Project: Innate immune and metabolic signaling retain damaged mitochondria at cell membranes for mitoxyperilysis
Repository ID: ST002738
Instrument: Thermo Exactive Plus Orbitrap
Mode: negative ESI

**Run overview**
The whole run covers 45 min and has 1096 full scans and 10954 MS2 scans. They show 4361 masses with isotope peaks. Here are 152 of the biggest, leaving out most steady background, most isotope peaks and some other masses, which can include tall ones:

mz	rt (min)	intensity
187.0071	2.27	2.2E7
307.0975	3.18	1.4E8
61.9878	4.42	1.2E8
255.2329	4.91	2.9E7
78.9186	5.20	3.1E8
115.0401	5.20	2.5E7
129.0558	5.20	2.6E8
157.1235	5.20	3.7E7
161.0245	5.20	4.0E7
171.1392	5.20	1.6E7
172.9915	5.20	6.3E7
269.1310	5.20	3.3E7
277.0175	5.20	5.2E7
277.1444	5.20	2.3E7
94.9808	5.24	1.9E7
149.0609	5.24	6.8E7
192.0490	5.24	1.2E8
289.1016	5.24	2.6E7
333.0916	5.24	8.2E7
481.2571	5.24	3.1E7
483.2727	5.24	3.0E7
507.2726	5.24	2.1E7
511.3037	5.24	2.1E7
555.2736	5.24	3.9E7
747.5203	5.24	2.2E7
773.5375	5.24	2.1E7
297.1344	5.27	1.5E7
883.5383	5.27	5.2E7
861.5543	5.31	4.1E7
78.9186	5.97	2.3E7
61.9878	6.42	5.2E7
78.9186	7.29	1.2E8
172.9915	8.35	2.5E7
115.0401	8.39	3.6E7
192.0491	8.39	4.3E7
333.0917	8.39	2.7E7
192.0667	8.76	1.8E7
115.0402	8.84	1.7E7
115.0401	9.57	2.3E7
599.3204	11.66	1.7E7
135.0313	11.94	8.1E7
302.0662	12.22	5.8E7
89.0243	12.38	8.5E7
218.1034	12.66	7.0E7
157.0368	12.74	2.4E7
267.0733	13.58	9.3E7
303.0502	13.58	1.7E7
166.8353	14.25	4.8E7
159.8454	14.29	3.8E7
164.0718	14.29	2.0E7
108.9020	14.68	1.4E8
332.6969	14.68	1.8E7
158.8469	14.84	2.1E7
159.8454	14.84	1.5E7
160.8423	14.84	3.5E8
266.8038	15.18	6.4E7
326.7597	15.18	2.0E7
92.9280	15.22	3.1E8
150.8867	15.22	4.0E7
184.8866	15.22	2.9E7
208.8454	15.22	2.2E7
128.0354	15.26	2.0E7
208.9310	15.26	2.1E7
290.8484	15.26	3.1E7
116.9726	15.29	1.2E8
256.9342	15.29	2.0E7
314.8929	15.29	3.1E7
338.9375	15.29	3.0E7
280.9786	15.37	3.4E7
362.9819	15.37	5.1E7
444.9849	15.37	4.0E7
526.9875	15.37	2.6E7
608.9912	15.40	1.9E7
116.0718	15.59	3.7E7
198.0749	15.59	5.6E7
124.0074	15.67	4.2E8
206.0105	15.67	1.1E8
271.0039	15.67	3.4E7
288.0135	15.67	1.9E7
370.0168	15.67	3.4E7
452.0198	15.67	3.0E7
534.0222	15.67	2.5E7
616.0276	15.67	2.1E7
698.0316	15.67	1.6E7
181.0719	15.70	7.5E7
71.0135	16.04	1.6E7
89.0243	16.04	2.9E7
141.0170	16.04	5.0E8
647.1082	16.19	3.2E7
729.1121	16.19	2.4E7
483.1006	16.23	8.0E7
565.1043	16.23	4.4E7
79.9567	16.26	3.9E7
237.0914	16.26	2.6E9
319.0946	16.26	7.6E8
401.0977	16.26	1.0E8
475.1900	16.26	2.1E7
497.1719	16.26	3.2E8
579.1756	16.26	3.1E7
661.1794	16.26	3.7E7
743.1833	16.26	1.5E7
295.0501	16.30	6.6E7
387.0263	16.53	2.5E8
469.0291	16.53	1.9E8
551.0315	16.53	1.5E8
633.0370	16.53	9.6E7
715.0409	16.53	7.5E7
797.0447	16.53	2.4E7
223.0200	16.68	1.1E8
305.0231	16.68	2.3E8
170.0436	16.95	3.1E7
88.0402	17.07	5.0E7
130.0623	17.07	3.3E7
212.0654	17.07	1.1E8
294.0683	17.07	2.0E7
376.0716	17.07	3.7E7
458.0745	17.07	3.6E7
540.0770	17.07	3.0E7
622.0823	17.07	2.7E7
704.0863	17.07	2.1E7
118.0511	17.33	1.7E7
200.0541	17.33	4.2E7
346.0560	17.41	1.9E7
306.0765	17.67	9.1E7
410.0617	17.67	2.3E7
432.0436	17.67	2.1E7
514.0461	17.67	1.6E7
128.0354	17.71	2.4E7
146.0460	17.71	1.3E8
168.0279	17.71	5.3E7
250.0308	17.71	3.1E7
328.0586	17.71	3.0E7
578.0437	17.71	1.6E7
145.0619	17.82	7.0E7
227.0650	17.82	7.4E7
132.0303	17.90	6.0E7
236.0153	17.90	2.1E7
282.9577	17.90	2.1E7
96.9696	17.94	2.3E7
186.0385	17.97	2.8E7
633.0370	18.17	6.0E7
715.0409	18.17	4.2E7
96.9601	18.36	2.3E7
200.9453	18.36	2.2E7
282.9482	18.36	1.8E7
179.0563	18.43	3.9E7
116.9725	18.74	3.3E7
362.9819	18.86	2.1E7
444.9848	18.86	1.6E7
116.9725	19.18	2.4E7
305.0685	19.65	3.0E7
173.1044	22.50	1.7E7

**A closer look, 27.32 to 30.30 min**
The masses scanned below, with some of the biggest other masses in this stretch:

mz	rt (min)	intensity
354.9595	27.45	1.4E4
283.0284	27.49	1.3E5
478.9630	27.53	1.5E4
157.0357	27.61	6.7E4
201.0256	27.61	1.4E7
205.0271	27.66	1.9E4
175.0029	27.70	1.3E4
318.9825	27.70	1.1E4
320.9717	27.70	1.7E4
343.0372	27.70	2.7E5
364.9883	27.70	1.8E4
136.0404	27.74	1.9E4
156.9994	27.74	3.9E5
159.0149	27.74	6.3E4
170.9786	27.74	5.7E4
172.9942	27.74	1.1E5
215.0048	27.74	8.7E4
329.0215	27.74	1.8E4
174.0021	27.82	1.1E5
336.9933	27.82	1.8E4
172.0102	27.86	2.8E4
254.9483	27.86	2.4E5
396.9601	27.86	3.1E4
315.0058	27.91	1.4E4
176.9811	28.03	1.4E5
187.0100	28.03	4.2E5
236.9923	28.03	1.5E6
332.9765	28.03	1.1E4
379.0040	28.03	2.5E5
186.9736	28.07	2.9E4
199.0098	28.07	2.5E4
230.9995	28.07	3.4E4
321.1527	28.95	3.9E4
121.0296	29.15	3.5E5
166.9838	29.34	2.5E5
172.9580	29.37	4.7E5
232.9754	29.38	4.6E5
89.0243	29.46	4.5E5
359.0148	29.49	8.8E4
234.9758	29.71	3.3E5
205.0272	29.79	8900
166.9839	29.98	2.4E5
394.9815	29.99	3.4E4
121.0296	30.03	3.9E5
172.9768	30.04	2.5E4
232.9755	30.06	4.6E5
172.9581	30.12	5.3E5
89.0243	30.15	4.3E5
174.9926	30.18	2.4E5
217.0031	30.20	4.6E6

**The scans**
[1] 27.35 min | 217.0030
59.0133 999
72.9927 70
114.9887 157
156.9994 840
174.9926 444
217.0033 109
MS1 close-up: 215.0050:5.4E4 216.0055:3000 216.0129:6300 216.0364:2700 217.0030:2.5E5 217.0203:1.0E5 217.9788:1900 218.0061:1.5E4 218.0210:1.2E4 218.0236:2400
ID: Neutral losses: C2H2O to 174.9926. Fragments with one fitting formula: 72.9927 C2HO3-.

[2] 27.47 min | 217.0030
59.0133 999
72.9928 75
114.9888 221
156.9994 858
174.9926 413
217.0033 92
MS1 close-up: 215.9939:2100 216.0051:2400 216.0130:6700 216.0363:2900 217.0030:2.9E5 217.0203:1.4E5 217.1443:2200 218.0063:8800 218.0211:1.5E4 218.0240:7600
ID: Neutral losses: C2H2O to 174.9926. Fragments with one fitting formula: 72.9928 C2HO3-.

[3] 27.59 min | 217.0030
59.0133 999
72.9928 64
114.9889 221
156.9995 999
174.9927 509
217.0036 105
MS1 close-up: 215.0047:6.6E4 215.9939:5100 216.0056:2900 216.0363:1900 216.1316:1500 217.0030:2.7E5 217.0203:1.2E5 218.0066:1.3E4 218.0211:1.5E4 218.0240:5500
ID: Neutral losses: C2H2O to 174.9927. Fragments with one fitting formula: 72.9928 C2HO3-, 59.0133 C2H3O2-.

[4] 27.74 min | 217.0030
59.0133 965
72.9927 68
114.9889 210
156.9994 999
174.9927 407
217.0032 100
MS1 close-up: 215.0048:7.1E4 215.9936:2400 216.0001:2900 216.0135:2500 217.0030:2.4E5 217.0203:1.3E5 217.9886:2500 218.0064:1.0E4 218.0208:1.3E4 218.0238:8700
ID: Neutral losses: C2H2O to 174.9927. Fragments with one fitting formula: 72.9927 C2HO3-.

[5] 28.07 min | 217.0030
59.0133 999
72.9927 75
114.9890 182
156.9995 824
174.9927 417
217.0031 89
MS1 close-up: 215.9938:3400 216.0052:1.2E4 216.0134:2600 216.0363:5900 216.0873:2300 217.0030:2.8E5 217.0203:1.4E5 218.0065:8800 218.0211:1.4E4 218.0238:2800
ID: Neutral losses: C2H2O to 174.9927. Fragments with one fitting formula: 72.9927 C2HO3-, 59.0133 C2H3O2-.

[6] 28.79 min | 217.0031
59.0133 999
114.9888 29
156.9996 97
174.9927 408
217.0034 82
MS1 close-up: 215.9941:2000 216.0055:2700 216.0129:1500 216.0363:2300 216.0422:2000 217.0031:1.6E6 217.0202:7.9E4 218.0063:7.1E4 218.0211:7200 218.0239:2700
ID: Neutral losses: C2H2O to 174.9927. Fragments with one fitting formula: 59.0133 C2H3O2-. Candidate ion formulas, none certain: C4H11O6P2-, score 0.46.

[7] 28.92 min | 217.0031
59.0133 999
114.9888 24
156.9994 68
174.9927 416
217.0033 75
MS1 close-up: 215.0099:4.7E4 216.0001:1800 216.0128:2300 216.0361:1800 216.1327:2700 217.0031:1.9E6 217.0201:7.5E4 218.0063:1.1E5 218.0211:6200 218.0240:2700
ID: Neutral losses: C2H2O to 174.9927. Fragments with one fitting formula: 59.0133 C2H3O2-. Candidate ion formulas, none certain: C4H11O6P2-, score 0.20.

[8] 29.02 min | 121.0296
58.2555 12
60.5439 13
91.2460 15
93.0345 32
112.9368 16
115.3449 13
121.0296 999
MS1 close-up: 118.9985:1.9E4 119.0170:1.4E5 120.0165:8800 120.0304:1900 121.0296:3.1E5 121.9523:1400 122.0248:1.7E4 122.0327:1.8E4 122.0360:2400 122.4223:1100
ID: The ion is C7H5O2-. This scan alone may not settle the call.

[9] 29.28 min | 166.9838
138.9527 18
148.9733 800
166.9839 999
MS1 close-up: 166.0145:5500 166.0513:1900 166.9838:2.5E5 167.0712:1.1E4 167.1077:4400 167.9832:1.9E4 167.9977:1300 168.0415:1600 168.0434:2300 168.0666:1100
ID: Likely inorganic or metal-containing ion. (p = 0.65)

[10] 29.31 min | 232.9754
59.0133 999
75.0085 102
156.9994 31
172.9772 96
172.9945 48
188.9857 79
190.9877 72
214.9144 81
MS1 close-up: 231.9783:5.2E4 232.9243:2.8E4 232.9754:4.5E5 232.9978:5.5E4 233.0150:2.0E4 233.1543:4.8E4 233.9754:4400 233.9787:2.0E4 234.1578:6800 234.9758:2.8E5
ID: Fragments with one fitting formula: 75.0085 C2H3O3-, 59.0133 C2H3O2-.

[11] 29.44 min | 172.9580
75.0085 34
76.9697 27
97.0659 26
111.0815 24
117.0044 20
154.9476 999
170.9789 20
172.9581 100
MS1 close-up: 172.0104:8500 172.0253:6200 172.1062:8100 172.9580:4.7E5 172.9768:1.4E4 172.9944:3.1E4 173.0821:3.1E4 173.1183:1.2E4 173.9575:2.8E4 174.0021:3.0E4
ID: Likely inorganic or metal-containing ion. (p = 0.80)

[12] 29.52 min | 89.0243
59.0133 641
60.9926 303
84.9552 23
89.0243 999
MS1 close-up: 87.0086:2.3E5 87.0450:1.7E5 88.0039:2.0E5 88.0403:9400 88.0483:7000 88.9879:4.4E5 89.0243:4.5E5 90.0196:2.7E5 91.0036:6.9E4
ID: Ion C3H5O3-, likely [M-H]- of C3H6O3; structure open. (p = 0.73).
Peaks:
m/z 89.0243 precursor
m/z 60.9926 CHO3- loss of C2H4
m/z 59.0133 C2H3O2- loss of CH2O
Possible structures for C3H6O3 [M-H]- (probability):
2-methyloxirane-2,3-diol, CC1(O)OC1O 12%
oxetane-2,2-diol, OC1(O)CCO1 8%
Methoxyacetic acid, COCC(=O)O 8%
Glyceraldehyde, O=CC(O)CO 8%
none of these 64%

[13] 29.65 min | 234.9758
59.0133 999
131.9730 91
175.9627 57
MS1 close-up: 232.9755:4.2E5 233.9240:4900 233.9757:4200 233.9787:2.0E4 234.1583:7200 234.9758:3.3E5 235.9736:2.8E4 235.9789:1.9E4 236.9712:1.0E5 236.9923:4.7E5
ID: Fragments with one fitting formula: 59.0133 C2H3O2-. Candidate ion formulas, none certain: C6H4ClN2O6-, score 0.28.

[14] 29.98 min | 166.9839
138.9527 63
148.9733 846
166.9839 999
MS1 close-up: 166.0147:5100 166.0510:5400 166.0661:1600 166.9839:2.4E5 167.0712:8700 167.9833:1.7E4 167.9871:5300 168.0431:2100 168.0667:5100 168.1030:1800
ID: Reads as iron adduct ion (FeC3H11O2S-). This scan alone may not settle the call. (p = 0.80)

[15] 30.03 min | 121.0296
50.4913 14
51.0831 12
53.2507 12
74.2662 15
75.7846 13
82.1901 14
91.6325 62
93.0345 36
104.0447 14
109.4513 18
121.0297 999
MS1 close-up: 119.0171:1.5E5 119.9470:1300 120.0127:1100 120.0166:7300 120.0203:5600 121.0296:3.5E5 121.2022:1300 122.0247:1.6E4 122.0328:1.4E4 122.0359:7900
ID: Ion C7H5O2-, likely [M-H]- of C7H6O2; structure open.

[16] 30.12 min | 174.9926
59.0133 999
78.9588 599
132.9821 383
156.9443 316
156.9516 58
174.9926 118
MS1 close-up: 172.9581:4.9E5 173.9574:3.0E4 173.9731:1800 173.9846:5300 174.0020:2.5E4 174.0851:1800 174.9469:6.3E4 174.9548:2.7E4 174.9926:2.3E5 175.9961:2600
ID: Likely inorganic or metal-containing ion. (p = 0.80)

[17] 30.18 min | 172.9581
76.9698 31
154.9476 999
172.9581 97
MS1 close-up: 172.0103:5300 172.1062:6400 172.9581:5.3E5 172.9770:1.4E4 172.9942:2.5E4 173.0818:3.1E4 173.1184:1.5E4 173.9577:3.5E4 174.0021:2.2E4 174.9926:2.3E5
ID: Likely inorganic or metal-containing ion. This scan alone may not settle the call. (p = 0.78)

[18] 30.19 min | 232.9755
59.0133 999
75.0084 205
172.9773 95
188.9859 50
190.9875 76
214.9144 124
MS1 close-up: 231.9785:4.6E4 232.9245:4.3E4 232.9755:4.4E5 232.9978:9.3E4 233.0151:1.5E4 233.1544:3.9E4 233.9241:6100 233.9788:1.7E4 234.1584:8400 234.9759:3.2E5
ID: Fragments with one fitting formula: 75.0084 C2H3O3-, 59.0133 C2H3O2-.

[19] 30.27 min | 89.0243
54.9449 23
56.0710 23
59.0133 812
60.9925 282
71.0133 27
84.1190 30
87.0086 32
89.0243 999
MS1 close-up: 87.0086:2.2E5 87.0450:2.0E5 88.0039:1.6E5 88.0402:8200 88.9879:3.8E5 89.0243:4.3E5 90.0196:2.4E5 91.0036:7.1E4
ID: Ion C3H5O3-, likely [M-H]- of C3H6O3; structure open. (p = 0.89).
Peaks:
m/z 89.0243 precursor
m/z 60.9925 CHO3- loss of C2H4
m/z 59.0133 C2H3O2- loss of CH2O
Possible structures for C3H6O3 [M-H]- (probability):
3-hydroxypropionic acid, O=C(O)CCO 49%
Dihydroxyacetone, O=C(CO)CO 14%
oxetane-2,2-diol, OC1(O)CCO1 3%
none of these 34%

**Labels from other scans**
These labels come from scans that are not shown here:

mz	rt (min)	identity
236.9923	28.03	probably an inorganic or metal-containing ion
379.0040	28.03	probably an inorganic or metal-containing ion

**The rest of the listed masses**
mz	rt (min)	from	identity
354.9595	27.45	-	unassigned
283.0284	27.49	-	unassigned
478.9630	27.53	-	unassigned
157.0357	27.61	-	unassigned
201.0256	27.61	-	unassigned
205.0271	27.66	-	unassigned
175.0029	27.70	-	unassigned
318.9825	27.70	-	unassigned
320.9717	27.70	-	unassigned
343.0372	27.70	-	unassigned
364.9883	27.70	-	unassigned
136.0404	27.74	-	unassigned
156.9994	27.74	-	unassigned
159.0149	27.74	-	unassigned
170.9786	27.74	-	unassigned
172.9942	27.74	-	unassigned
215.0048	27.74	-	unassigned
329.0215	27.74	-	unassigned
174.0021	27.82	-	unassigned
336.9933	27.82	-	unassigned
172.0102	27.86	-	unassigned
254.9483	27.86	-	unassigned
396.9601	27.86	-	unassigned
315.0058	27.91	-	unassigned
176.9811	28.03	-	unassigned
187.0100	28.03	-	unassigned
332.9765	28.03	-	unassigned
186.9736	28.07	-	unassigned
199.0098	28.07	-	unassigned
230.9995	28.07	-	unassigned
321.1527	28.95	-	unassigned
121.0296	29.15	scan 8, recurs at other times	probably C7H5O2- (perhaps background, or a peak's tail)
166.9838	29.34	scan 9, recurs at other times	probably an inorganic or metal-containing ion (perhaps background, or a peak's tail)
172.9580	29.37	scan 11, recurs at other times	probably an inorganic or metal-containing ion (perhaps background, or a peak's tail)
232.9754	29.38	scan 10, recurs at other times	unassigned (perhaps background, or a peak's tail)
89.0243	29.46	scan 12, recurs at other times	probably C3H6O3 [M-H]- (perhaps background, or a peak's tail)
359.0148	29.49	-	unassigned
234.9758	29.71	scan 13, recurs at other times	unassigned (perhaps background, or a peak's tail)
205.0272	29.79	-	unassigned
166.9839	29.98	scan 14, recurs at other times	probably an iron adduct ion (perhaps background, or a peak's tail)
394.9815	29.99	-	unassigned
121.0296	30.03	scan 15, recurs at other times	probably C7H6O2 [M-H]- (perhaps background, or a peak's tail)
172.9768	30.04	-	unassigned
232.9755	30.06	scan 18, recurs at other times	unassigned (perhaps background, or a peak's tail)
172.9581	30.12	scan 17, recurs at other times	probably an inorganic or metal-containing ion (perhaps background, or a peak's tail)
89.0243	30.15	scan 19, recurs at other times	probably C3H6O3 [M-H]- (perhaps background, or a peak's tail)
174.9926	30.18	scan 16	probably an inorganic or metal-containing ion
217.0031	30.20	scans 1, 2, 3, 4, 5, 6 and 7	unassigned